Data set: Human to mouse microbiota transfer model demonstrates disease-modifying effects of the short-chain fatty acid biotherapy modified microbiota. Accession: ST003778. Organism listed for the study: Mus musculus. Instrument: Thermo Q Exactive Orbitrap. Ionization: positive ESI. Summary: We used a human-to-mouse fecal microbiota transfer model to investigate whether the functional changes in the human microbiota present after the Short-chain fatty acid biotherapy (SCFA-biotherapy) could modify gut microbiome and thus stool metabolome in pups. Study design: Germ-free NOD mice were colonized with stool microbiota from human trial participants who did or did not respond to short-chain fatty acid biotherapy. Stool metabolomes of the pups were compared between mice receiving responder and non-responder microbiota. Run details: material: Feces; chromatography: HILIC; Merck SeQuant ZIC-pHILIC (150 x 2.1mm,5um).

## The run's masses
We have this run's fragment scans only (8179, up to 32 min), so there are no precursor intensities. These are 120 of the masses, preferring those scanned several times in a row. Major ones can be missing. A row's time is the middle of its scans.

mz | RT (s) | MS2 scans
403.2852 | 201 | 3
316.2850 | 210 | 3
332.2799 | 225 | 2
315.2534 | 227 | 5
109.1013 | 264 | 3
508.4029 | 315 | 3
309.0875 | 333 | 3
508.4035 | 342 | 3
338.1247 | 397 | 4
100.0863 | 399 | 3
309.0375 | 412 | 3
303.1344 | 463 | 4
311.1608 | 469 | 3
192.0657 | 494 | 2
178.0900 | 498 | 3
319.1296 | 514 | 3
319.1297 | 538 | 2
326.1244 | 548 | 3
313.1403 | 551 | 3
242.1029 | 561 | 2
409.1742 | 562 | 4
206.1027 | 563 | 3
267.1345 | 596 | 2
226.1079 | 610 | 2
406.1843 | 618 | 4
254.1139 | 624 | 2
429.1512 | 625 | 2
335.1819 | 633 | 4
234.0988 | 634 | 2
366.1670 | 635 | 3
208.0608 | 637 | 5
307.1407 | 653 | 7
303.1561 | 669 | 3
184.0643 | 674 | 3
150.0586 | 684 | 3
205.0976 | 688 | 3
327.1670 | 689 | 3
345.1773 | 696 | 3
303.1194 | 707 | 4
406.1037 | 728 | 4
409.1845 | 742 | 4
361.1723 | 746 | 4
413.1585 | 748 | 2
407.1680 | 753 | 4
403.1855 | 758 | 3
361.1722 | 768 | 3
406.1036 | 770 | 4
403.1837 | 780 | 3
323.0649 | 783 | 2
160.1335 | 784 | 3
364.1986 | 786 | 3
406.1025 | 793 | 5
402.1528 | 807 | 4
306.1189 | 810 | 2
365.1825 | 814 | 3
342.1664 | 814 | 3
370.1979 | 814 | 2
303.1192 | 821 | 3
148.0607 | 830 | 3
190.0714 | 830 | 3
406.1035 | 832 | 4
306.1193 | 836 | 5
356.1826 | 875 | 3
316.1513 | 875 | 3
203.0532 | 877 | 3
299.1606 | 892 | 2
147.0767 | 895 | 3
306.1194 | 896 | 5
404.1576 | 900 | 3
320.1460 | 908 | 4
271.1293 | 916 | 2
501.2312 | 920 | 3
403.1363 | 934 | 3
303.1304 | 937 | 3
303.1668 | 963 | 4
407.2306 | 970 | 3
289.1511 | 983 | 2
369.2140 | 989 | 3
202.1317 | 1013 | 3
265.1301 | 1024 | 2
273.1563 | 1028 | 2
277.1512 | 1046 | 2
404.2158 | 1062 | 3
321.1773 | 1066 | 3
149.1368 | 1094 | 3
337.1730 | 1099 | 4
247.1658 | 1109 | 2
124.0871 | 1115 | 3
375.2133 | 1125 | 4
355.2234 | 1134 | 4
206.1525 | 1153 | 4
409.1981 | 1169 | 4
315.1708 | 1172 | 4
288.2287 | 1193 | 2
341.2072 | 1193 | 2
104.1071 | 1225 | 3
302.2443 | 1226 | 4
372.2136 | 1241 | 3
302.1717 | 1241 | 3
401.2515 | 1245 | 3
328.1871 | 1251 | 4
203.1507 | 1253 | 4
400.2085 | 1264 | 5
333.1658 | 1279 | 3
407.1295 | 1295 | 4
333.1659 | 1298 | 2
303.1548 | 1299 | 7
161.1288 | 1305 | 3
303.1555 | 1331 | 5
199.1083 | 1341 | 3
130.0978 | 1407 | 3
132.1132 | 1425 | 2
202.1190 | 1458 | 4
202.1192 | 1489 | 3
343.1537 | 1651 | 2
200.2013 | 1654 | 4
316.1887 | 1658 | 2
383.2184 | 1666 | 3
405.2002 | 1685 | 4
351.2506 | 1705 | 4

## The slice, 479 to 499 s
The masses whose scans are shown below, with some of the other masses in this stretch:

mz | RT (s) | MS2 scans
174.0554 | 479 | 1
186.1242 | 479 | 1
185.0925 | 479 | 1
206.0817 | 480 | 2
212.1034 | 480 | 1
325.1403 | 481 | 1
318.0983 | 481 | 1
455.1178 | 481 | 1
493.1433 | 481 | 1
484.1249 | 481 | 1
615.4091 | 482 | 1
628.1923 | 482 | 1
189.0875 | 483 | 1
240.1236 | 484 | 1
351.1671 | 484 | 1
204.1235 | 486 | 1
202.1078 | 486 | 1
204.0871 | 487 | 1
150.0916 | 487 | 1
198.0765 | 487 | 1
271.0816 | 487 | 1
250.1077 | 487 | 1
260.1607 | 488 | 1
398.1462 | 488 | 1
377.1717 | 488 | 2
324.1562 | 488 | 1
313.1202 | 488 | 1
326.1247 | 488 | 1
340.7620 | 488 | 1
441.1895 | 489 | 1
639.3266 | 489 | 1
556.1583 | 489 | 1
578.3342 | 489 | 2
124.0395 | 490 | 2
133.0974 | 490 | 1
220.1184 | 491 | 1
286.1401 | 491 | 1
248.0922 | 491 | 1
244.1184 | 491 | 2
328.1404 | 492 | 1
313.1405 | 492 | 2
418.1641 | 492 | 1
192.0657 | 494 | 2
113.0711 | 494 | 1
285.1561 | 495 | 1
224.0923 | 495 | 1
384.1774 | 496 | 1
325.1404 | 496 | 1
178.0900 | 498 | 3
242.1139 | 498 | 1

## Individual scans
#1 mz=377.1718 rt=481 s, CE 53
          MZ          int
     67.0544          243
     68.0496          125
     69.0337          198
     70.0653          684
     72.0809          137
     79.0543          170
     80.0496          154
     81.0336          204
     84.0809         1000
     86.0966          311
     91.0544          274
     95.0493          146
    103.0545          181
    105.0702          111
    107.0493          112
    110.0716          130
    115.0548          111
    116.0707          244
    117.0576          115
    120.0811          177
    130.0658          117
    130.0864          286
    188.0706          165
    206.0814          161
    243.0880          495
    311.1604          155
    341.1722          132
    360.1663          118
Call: By mass alone: 130.0864 C6H12NO2+, 130.0658 C9H8N+, 120.0811 C8H10N+, 116.0707 C5H10NO2+, 115.0548 C9H7+, 110.0716 C5H8N3+, 107.0493 C7H7O+, 105.0702 C8H9+, 103.0545 C8H7+, 95.0493 C6H7O+, 91.0544 C7H7+, 86.0966 C5H12N+, 84.0809 C5H10N+, 81.0336 C5H5O+, 80.0496 C5H6N+, 79.0543 C6H7+, 72.0809 C4H10N+, 70.0653 C4H8N+, 69.0337 C4H5O+, 68.0496 C4H6N+, 67.0544 C5H7+. Possible markers: 120.0811 (phenylalanine immonium), 91.0544 (benzyl or tropylium), 86.0966 (leucine or isoleucine immonium). The spectrum may be mixed.

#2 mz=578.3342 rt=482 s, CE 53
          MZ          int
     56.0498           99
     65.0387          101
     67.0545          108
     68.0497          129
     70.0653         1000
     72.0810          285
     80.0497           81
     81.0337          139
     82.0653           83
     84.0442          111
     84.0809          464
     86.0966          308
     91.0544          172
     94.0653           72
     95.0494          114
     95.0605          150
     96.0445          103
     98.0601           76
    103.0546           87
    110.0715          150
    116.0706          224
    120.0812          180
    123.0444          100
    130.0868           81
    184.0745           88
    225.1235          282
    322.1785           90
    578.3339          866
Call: By mass alone: 130.0868 C6H12NO2+, 123.0444 C7H7O2+, 120.0812 C8H10N+, 116.0706 C5H10NO2+, 110.0715 C5H8N3+, 103.0546 C8H7+, 98.0601 C5H8NO+, 96.0445 C5H6NO+, 95.0605 C5H7N2+, 95.0494 C6H7O+, 94.0653 C6H8N+, 91.0544 C7H7+, 86.0966 C5H12N+, 84.0809 C5H10N+, 84.0442 C4H6NO+, 82.0653 C5H8N+, 81.0337 C5H5O+, 80.0497 C5H6N+, 72.0810 C4H10N+, 70.0653 C4H8N+, 68.0497 C4H6N+, 67.0545 C5H7+, 65.0387 C5H5+, 56.0498 C3H6N+. Possible markers: 120.0812 (phenylalanine immonium), 110.0715 (histidine immonium), 91.0544 (benzyl or tropylium). Formula candidates: C32H44N5O5+, score 0.23.

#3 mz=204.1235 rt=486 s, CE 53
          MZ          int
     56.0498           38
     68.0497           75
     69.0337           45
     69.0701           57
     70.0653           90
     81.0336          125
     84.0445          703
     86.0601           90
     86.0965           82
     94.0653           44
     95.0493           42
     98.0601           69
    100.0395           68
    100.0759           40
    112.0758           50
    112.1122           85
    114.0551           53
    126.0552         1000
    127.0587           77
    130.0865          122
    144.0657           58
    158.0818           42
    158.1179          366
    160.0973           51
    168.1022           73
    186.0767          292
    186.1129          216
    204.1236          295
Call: The ion is C9H18NO4+. (p = 0.99).
Peak formulas, by exact mass: 68.0497 C4H6N+; 69.0337 C4H5O+; 69.0701 C5H9+; 70.0653 C4H8N+; 81.0336 C5H5O+; 84.0445 C4H6NO+; 86.0601 C4H8NO+; 86.0965 C5H12N+; 94.0653 C6H8N+; 95.0493 C6H7O+; 98.0601 C5H8NO+; 100.0395 C4H6NO2+; 100.0759 C5H10NO+; 112.0758 C6H10NO+ (loss of C3H8O3); 112.1122 C7H14N+ (loss of C2H4O4); 114.0551 C5H8NO2+ (loss of C4H10O2); 126.0552 C6H8NO2+; 130.0865 C6H12NO2+ (loss of C3H6O2); 144.0657 C6H10NO3+ (loss of C3H8O); 158.0818 C7H12NO3+ (loss of C2H6O); 158.1179 C8H16NO2+ (loss of CH2O2); 160.0973 C7H14NO3+ (loss of C2H4O); 168.1022 C9H14NO2+ (loss of 2 H2O); 186.1129 C9H16NO3+ (loss of H2O); 204.1236 precursor

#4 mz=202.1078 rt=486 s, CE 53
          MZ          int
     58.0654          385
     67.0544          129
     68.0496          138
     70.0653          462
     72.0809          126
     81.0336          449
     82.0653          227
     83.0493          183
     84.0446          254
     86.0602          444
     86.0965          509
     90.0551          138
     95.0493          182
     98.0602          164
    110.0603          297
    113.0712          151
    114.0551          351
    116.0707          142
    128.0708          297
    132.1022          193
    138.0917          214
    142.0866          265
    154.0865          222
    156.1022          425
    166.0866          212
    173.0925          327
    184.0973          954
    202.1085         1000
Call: The ion is C9H16NO4+. (p = 0.99).
Peak formulas, by exact mass: 58.0654 C3H8N+; 67.0544 C5H7+; 68.0496 C4H6N+; 70.0653 C4H8N+; 72.0809 C4H10N+; 81.0336 C5H5O+; 82.0653 C5H8N+; 83.0493 C5H7O+; 84.0446 C4H6NO+; 86.0602 C4H8NO+; 86.0965 C5H12N+; 90.0551 C3H8NO2+; 95.0493 C6H7O+; 98.0602 C5H8NO+; 110.0603 C6H8NO+ (loss of C3H8O3); 114.0551 C5H8NO2+ (loss of C4H8O2); 116.0707 C5H10NO2+ (loss of C4H6O2); 128.0708 C6H10NO2+ (loss of C3H6O2); 132.1022 C6H14NO2+ (loss of C3H2O2); 138.0917 C8H12NO+ (loss of CH2O2 + H2O); 142.0866 C7H12NO2+ (loss of C2H4O2); 154.0865 C8H12NO2+ (loss of CH4O2); 156.1022 C8H14NO2+ (loss of CH2O2); 166.0866 C9H12NO2+ (loss of 2 H2O); 184.0973 C9H14NO3+ (loss of H2O); 202.1085 precursor

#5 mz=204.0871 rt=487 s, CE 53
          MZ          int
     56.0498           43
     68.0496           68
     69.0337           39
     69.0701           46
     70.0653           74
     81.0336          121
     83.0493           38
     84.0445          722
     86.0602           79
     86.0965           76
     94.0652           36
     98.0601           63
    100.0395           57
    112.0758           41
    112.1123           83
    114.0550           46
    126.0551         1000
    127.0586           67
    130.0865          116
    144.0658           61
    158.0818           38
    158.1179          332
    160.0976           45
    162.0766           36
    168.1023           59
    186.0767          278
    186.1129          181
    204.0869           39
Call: The ion is C8H14NO5+. (p = 1.00).
Ranked candidates: N-acetylglucosamine, CC(=O)NC1C(O)OC(CO)C(O)C1O as [M+H-H2O]+, p=21%; CC1=NC2C(O1)OC(CO)C(O)C2O as [M+H]+, p=7%; CC(=O)NC1C2OCC(O2)C(O)C1O as [M+H]+, p=6%; 2-Acetamidoglucal, CC(=O)NC1=COC(CO)C(O)C1O as [M+H]+, p=3%; none of these, p=63%
Peak formulas, by exact mass: 56.0498 C3H6N+; 68.0496 C4H6N+; 69.0701 C5H9+; 70.0653 C4H8N+; 81.0336 C5H5O+; 84.0445 C4H6NO+; 86.0602 C4H8NO+; 86.0965 C5H12N+; 98.0601 C5H8NO+; 100.0395 C4H6NO2+; 112.0758 C6H10NO+ (loss of C2H4O4); 114.0550 C5H8NO2+ (loss of C3H6O3); 126.0551 C6H8NO2+ (loss of C2H6O3); 130.0865 C6H12NO2+ (loss of C2H2O3); 144.0658 C6H10NO3+ (loss of C2H4O2); 160.0976 C7H14NO3+ (loss of CO2); 186.0767 C8H12NO4+ (loss of H2O); 204.0869 precursor

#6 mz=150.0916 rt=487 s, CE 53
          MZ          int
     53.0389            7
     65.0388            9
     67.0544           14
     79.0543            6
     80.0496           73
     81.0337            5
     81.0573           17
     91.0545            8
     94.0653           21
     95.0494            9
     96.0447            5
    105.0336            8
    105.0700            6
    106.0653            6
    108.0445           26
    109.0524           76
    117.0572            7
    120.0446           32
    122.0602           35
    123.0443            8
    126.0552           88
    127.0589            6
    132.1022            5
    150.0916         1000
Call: The ion is C9H12NO+. (p = 0.97).
Peak formulas, by exact mass: 53.0389 C4H5+ (loss of C5H7NO); 65.0388 C5H5+ (loss of C4H7NO); 67.0544 C5H7+ (loss of C4H5NO); 79.0543 C6H7+ (loss of C3H5NO); 80.0496 C5H6N+ (loss of C4H6O); 81.0337 C5H5O+ (loss of C4H7N); 91.0545 C7H7+ (loss of C2H5NO); 94.0653 C6H8N+ (loss of C3H4O); 95.0494 C6H7O+ (loss of C3H5N); 96.0447 C5H6NO+ (loss of C4H6); 105.0336 C7H5O+ (loss of C2H7N); 105.0700 C8H9+ (loss of CH3NO); 106.0653 C7H8N+ (loss of C2H4O); 108.0445 C6H6NO+ (loss of C3H6); 109.0524 C6H7NO+•; 120.0446 C7H6NO+ (loss of C2H6); 122.0602 C7H8NO+ (loss of C2H4); 150.0916 precursor

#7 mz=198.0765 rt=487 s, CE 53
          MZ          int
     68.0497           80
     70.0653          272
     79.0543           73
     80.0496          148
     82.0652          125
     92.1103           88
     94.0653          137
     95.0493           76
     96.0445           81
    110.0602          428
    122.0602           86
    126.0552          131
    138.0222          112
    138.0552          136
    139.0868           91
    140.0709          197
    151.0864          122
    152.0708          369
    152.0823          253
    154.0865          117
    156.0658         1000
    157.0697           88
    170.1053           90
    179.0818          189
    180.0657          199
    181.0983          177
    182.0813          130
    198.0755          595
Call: The ion is C9H12NO4+. (p = 0.98).
Peak formulas, by exact mass: 68.0497 C4H6N+; 70.0653 C4H8N+; 79.0543 C6H7+; 80.0496 C5H6N+; 82.0652 C5H8N+; 94.0653 C6H8N+; 95.0493 C6H7O+; 96.0445 C5H6NO+; 110.0602 C6H8NO+ (loss of C3H4O3); 122.0602 C7H8NO+ (loss of C2H4O3); 126.0552 C6H8NO2+ (loss of C3H4O2); 138.0552 C7H8NO2+ (loss of C2H4O2); 140.0709 C7H10NO2+ (loss of C2H2O2); 152.0708 C8H10NO2+ (loss of CH2O2); 154.0865 C8H12NO2+ (loss of CO2); 156.0658 C7H10NO3+ (loss of C2H2O); 180.0657 C9H10NO3+ (loss of H2O); 198.0755 precursor

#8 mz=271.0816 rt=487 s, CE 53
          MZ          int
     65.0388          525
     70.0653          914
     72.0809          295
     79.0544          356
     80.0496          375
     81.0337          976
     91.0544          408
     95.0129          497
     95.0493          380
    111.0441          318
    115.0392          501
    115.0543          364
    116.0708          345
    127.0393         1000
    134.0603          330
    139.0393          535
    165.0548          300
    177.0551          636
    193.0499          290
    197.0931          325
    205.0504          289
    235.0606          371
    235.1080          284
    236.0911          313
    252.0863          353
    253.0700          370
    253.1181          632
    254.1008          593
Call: Mass differences fit H2O to 253.0700, 2 H2O to 235.0606, C5H8O4 to 139.0393, C6H8O6 to 95.0493. By mass alone: 139.0393 C7H7O3+, 127.0393 C6H7O3+, 116.0708 C5H10NO2+, 115.0392 C5H7O3+, 111.0441 C6H7O2+, 95.0493 C6H7O+, 95.0129 C5H3O2+, 91.0544 C7H7+, 81.0337 C5H5O+, 80.0496 C5H6N+, 79.0544 C6H7+, 70.0653 C4H8N+, 65.0388 C5H5+. Possible markers: 91.0544 (benzyl or tropylium), 70.0653 (proline immonium). The spectrum may be mixed.

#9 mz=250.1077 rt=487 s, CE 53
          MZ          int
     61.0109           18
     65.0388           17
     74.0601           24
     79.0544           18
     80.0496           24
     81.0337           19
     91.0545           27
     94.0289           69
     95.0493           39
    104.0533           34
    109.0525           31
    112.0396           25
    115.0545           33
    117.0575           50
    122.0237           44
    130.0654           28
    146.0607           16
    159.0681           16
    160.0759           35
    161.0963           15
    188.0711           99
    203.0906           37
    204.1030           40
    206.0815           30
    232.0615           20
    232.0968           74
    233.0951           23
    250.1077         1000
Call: Best ion formula, uncertain: C13H16NO4+. (p = 0.82).
Peak formulas, by exact mass: 65.0388 C5H5+; 74.0601 C3H8NO+; 79.0544 C6H7+; 80.0496 C5H6N+; 81.0337 C5H5O+; 91.0545 C7H7+; 94.0289 C5H4NO+; 95.0493 C6H7O+; 109.0525 C6H7NO+•; 112.0396 C5H6NO2+; 115.0545 C9H7+; 117.0575 C8H7N+•; 122.0237 C6H4NO2+; 130.0654 C9H8N+; 146.0607 C9H8NO+; 159.0681 C10H9NO+•; 160.0759 C10H10NO+ (loss of C3H6O3); 161.0963 C11H13O+ (loss of C2H3NO3); 188.0711 C11H10NO2+ (loss of C2H6O2); 204.1030 C12H14NO2+ (loss of CH2O2); 206.0815 C11H12NO3+ (loss of C2H4O); 232.0968 C13H14NO3+ (loss of H2O); 250.1077 precursor

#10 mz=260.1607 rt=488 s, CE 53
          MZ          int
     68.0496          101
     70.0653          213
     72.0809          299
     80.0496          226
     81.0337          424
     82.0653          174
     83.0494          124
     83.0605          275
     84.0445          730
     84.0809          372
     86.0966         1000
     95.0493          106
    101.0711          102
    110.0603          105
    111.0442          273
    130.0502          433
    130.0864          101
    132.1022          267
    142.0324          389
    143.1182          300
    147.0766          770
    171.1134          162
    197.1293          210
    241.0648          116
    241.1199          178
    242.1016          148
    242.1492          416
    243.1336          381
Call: Ion C11H22N3O4+, likely [M+H]+ of C11H21N3O4; structure open. (p = 0.99). Class: Carboxylic acids and derivatives.
Ranked candidates for C11H21N3O4 [M+H]+: leucyl-glutamine, CC(C)CC(N)C(=O)NC(CCC(N)=O)C(=O)O, p=7%; Gln-Ile, CCC(C)C(NC(=O)C(N)CCC(N)=O)C(=O)O, p=5%; none of these, p=88%
Peak formulas, by exact mass: 68.0496 C4H6N+; 70.0653 C4H8N+; 72.0809 C4H10N+; 80.0496 C5H6N+; 81.0337 C5H5O+; 82.0653 C5H8N+; 83.0494 C5H7O+; 83.0605 C4H7N2+; 84.0445 C4H6NO+; 84.0809 C5H10N+; 86.0966 C5H12N+; 95.0493 C6H7O+; 101.0711 C4H9N2O+; 110.0603 C6H8NO+; 111.0442 C6H7O2+; 130.0502 C5H8NO3+; 130.0864 C6H12NO2+; 132.1022 C6H14NO2+; 143.1182 C7H15N2O+; 147.0766 C5H11N2O3+; 171.1134 C8H15N2O2+ (loss of C3H7NO2); 197.1293 C10H17N2O2+ (loss of CH5NO2); 243.1336 C11H19N2O4+ (loss of NH3)

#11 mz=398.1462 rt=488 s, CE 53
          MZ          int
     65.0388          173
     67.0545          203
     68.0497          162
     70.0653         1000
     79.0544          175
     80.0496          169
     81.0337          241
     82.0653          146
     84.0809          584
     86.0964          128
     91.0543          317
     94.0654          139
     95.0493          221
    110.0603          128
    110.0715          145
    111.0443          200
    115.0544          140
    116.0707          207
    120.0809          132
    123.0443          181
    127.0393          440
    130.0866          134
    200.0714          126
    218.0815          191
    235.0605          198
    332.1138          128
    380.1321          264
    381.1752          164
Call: Mass differences fit C6H12O6 to 218.0815. By mass alone: 130.0866 C6H12NO2+, 127.0393 C6H7O3+, 123.0443 C7H7O2+, 120.0809 C8H10N+, 116.0707 C5H10NO2+, 115.0544 C9H7+, 111.0443 C6H7O2+, 110.0715 C5H8N3+, 110.0603 C6H8NO+, 95.0493 C6H7O+, 94.0654 C6H8N+, 91.0543 C7H7+, 86.0964 C5H12N+, 84.0809 C5H10N+, 82.0653 C5H8N+, 81.0337 C5H5O+, 80.0496 C5H6N+, 79.0544 C6H7+, 70.0653 C4H8N+, 68.0497 C4H6N+, 67.0545 C5H7+, 65.0388 C5H5+. Possible markers: 91.0543 (benzyl or tropylium), 84.0809 (lysine or pipecolate immonium), 70.0653 (proline immonium).

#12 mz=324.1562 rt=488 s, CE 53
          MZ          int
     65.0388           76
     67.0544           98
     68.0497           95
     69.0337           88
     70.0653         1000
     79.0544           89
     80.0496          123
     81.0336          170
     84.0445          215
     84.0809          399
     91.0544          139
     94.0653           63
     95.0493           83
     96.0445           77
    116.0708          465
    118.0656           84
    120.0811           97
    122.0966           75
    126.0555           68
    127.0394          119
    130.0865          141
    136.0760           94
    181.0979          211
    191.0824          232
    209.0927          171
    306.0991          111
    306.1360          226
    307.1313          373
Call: Formula candidates: C15H22N3O5+, score 0.92. Assuming C15H22N3O5+: assigned product ions: 209.0927 C10H13N2O3+, 191.0824 C10H11N2O2+, 181.0979 C9H13N2O2+, 136.0760 C8H10NO+, 130.0865 C6H12NO2+, 127.0394 C6H7O3+, 126.0555 C6H8NO2+, 122.0966 C8H12N+, 120.0811 C8H10N+, 118.0656 C8H8N+, 116.0708 C5H10NO2+, 96.0445 C5H6NO+, 95.0493 C6H7O+, 94.0653 C6H8N+, 91.0544 C7H7+, 84.0809 C5H10N+, 84.0445 C4H6NO+, 81.0336 C5H5O+, 80.0496 C5H6N+, 79.0544 C6H7+, 70.0653 C4H8N+, 69.0337 C4H5O+, 68.0497 C4H6N+, 67.0544 C5H7+, 65.0388 C5H5+. The spectrum may be mixed.

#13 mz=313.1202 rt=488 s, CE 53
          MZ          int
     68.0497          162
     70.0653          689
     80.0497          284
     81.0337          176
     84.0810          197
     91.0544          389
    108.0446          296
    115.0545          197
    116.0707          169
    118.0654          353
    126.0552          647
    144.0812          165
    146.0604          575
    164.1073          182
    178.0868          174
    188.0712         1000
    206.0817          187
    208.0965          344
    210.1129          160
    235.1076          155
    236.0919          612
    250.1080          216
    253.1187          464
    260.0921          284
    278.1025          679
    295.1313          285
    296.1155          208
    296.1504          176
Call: By mass alone: 164.1073 C10H14NO+, 144.0812 C10H10N+, 126.0552 C6H8NO2+, 118.0654 C8H8N+, 116.0707 C5H10NO2+, 115.0545 C9H7+, 108.0446 C6H6NO+, 91.0544 C7H7+, 84.0810 C5H10N+, 81.0337 C5H5O+, 80.0497 C5H6N+, 70.0653 C4H8N+, 68.0497 C4H6N+. Possible markers: 91.0544 (benzyl or tropylium), 84.0810 (lysine or pipecolate immonium), 70.0653 (proline immonium). The spectrum may be mixed.

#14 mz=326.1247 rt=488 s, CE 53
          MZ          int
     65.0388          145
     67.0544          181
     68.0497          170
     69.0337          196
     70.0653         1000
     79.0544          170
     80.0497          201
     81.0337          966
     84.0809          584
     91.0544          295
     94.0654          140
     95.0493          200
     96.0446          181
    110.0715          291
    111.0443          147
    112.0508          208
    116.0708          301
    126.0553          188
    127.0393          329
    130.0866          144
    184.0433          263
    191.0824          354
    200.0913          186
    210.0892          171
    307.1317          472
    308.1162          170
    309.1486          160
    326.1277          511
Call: By mass alone: 130.0866 C6H12NO2+, 127.0393 C6H7O3+, 126.0553 C6H8NO2+, 116.0708 C5H10NO2+, 112.0508 C4H6N3O+, 111.0443 C6H7O2+, 110.0715 C5H8N3+, 96.0446 C5H6NO+, 95.0493 C6H7O+, 94.0654 C6H8N+, 91.0544 C7H7+, 84.0809 C5H10N+, 81.0337 C5H5O+, 80.0497 C5H6N+, 79.0544 C6H7+, 70.0653 C4H8N+, 69.0337 C4H5O+, 68.0497 C4H6N+, 67.0544 C5H7+, 65.0388 C5H5+. Possible markers: 110.0715 (histidine immonium), 91.0544 (benzyl or tropylium), 84.0809 (lysine or pipecolate immonium). Formula candidates: C16H16N5O3+, score 0.45. The spectrum may be mixed.

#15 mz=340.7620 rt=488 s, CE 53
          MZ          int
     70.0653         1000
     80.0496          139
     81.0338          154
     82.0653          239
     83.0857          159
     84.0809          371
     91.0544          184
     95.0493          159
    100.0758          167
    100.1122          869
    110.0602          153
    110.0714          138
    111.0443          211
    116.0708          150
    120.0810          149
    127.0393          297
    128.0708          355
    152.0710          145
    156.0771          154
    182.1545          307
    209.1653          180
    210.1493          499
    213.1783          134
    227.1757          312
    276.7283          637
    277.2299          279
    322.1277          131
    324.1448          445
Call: By mass alone: 128.0708 C6H10NO2+, 127.0393 C6H7O3+, 120.0810 C8H10N+, 116.0708 C5H10NO2+, 111.0443 C6H7O2+, 110.0714 C5H8N3+, 110.0602 C6H8NO+, 100.1122 C6H14N+, 100.0758 C5H10NO+, 95.0493 C6H7O+, 91.0544 C7H7+, 84.0809 C5H10N+, 83.0857 C6H11+, 82.0653 C5H8N+, 81.0338 C5H5O+, 80.0496 C5H6N+, 70.0653 C4H8N+. Possible markers: 91.0544 (benzyl or tropylium), 84.0809 (lysine or pipecolate immonium), 70.0653 (proline immonium). The spectrum may be mixed.

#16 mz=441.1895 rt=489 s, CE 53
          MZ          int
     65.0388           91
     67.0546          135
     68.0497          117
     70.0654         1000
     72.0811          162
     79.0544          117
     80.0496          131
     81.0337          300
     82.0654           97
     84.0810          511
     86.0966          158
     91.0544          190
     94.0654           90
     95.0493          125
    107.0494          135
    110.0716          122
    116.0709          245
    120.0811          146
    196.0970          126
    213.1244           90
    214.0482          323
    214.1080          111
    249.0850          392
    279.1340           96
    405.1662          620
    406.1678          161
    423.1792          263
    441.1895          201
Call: Mass differences fit H2O to 423.1792. By mass alone: 120.0811 C8H10N+, 116.0709 C5H10NO2+, 110.0716 C5H8N3+, 107.0494 C7H7O+, 95.0493 C6H7O+, 94.0654 C6H8N+, 91.0544 C7H7+, 86.0966 C5H12N+, 84.0810 C5H10N+, 82.0654 C5H8N+, 81.0337 C5H5O+, 80.0496 C5H6N+, 79.0544 C6H7+, 72.0811 C4H10N+, 70.0654 C4H8N+, 68.0497 C4H6N+, 67.0546 C5H7+, 65.0388 C5H5+. Possible markers: 91.0544 (benzyl or tropylium), 86.0966 (leucine or isoleucine immonium), 84.0810 (lysine or pipecolate immonium). Formula candidates: C21H25N6O5+, score 0.18.

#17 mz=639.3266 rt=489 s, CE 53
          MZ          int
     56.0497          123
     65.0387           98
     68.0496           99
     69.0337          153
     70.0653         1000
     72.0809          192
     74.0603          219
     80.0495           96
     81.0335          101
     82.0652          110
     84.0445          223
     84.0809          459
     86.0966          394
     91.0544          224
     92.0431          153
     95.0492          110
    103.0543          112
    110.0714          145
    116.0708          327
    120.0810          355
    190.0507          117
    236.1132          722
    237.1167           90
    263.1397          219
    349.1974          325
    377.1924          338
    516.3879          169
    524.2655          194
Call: By mass alone: 120.0810 C8H10N+, 116.0708 C5H10NO2+, 110.0714 C5H8N3+, 103.0543 C8H7+, 95.0492 C6H7O+, 91.0544 C7H7+, 86.0966 C5H12N+, 84.0809 C5H10N+, 84.0445 C4H6NO+, 82.0652 C5H8N+, 81.0335 C5H5O+, 80.0495 C5H6N+, 74.0603 C3H8NO+, 72.0809 C4H10N+, 70.0653 C4H8N+, 69.0337 C4H5O+, 68.0496 C4H6N+, 65.0387 C5H5+, 56.0497 C3H6N+. Possible markers: 120.0810 (phenylalanine immonium), 91.0544 (benzyl or tropylium), 86.0966 (leucine or isoleucine immonium).

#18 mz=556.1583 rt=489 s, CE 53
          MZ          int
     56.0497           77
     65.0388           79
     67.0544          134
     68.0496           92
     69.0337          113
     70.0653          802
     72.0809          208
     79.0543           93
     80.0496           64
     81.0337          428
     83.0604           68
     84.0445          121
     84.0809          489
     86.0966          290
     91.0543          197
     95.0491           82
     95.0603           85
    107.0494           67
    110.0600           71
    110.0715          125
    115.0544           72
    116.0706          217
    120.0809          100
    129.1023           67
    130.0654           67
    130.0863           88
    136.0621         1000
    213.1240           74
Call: By mass alone: 136.0621 C5H6N5+, 130.0863 C6H12NO2+, 130.0654 C9H8N+, 129.1023 C6H13N2O+, 120.0809 C8H10N+, 116.0706 C5H10NO2+, 115.0544 C9H7+, 110.0715 C5H8N3+, 110.0600 C6H8NO+, 107.0494 C7H7O+, 95.0603 C5H7N2+, 95.0491 C6H7O+, 91.0543 C7H7+, 86.0966 C5H12N+, 84.0809 C5H10N+, 84.0445 C4H6NO+, 83.0604 C4H7N2+, 81.0337 C5H5O+, 80.0496 C5H6N+, 79.0543 C6H7+, 72.0809 C4H10N+, 70.0653 C4H8N+, 69.0337 C4H5O+, 68.0496 C4H6N+, 67.0544 C5H7+, 65.0388 C5H5+, 56.0497 C3H6N+. Possible markers: 136.0621 (protonated adenine), 91.0543 (benzyl or tropylium), 86.0966 (leucine or isoleucine immonium).

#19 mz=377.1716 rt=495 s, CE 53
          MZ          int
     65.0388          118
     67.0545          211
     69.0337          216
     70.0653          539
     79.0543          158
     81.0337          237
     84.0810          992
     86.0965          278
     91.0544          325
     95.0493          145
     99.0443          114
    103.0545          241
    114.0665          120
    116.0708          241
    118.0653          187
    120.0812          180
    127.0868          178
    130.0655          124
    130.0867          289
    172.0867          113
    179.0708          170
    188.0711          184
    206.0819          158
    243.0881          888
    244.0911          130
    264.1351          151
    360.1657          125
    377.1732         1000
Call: By mass alone: 172.0867 C10H10N3+, 130.0867 C6H12NO2+, 130.0655 C9H8N+, 127.0868 C6H11N2O+, 120.0812 C8H10N+, 118.0653 C8H8N+, 116.0708 C5H10NO2+, 114.0665 C4H8N3O+, 103.0545 C8H7+, 99.0443 C5H7O2+, 95.0493 C6H7O+, 91.0544 C7H7+, 86.0965 C5H12N+, 84.0810 C5H10N+, 81.0337 C5H5O+, 79.0543 C6H7+, 70.0653 C4H8N+, 69.0337 C4H5O+, 67.0545 C5H7+, 65.0388 C5H5+. Possible markers: 120.0812 (phenylalanine immonium), 91.0544 (benzyl or tropylium), 86.0965 (leucine or isoleucine immonium). The spectrum may be mixed.

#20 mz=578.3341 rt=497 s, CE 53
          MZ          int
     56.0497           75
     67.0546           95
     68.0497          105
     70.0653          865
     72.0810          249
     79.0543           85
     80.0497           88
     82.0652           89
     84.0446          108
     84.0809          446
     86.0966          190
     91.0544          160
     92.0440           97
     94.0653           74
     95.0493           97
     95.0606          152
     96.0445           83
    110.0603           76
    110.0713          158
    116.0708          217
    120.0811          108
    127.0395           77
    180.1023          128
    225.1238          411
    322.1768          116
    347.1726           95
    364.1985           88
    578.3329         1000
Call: By mass alone: 127.0395 C6H7O3+, 120.0811 C8H10N+, 116.0708 C5H10NO2+, 110.0713 C5H8N3+, 110.0603 C6H8NO+, 96.0445 C5H6NO+, 95.0606 C5H7N2+, 95.0493 C6H7O+, 94.0653 C6H8N+, 91.0544 C7H7+, 86.0966 C5H12N+, 84.0809 C5H10N+, 84.0446 C4H6NO+, 82.0652 C5H8N+, 80.0497 C5H6N+, 79.0543 C6H7+, 72.0810 C4H10N+, 70.0653 C4H8N+, 68.0497 C4H6N+, 67.0546 C5H7+, 56.0497 C3H6N+. Possible markers: 110.0713 (histidine immonium), 91.0544 (benzyl or tropylium), 84.0809 (lysine or pipecolate immonium). Formula candidates: C32H44N5O5+, score 0.15.

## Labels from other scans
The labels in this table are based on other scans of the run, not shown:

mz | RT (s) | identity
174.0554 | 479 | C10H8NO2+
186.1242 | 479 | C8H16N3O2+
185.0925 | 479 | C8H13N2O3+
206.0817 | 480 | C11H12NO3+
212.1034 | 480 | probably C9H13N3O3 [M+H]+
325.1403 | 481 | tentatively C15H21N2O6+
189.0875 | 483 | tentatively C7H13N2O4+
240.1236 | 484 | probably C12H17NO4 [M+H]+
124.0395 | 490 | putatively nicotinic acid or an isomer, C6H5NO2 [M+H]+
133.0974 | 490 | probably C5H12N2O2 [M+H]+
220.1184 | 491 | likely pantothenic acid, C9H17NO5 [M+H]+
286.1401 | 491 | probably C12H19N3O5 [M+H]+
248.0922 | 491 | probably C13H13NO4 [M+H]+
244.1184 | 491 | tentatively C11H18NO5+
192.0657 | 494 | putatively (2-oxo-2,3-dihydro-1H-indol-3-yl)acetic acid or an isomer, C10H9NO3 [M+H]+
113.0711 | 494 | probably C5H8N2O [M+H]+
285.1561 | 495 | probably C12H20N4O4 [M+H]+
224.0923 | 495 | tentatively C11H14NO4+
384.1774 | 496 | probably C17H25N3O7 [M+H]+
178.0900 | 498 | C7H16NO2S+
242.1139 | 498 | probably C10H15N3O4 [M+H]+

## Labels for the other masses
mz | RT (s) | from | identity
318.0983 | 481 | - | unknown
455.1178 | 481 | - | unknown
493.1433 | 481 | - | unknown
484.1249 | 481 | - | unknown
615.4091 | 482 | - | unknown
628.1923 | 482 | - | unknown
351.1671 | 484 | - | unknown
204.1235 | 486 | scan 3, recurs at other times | C9H18NO4+ (perhaps background, or a peak's tail)
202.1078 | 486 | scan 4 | C9H16NO4+
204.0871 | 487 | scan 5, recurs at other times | C8H14NO5+ (perhaps background, or a peak's tail)
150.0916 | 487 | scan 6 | C9H12NO+
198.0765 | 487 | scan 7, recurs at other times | C9H12NO4+ (perhaps background, or a peak's tail)
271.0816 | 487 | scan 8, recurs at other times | unknown (perhaps background, or a peak's tail)
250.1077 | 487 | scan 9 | tentatively C13H16NO4+
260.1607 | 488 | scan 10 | probably C11H21N3O4 [M+H]+
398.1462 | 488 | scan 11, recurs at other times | unknown (perhaps background, or a peak's tail)
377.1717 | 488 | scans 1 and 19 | unknown
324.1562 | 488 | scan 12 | unknown
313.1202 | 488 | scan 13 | unknown
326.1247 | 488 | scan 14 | unknown
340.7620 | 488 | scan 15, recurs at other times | unknown (perhaps background, or a peak's tail)
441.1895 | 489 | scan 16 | unknown
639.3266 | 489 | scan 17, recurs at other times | unknown (perhaps background, or a peak's tail)
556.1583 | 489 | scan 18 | unknown
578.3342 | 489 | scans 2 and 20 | unknown
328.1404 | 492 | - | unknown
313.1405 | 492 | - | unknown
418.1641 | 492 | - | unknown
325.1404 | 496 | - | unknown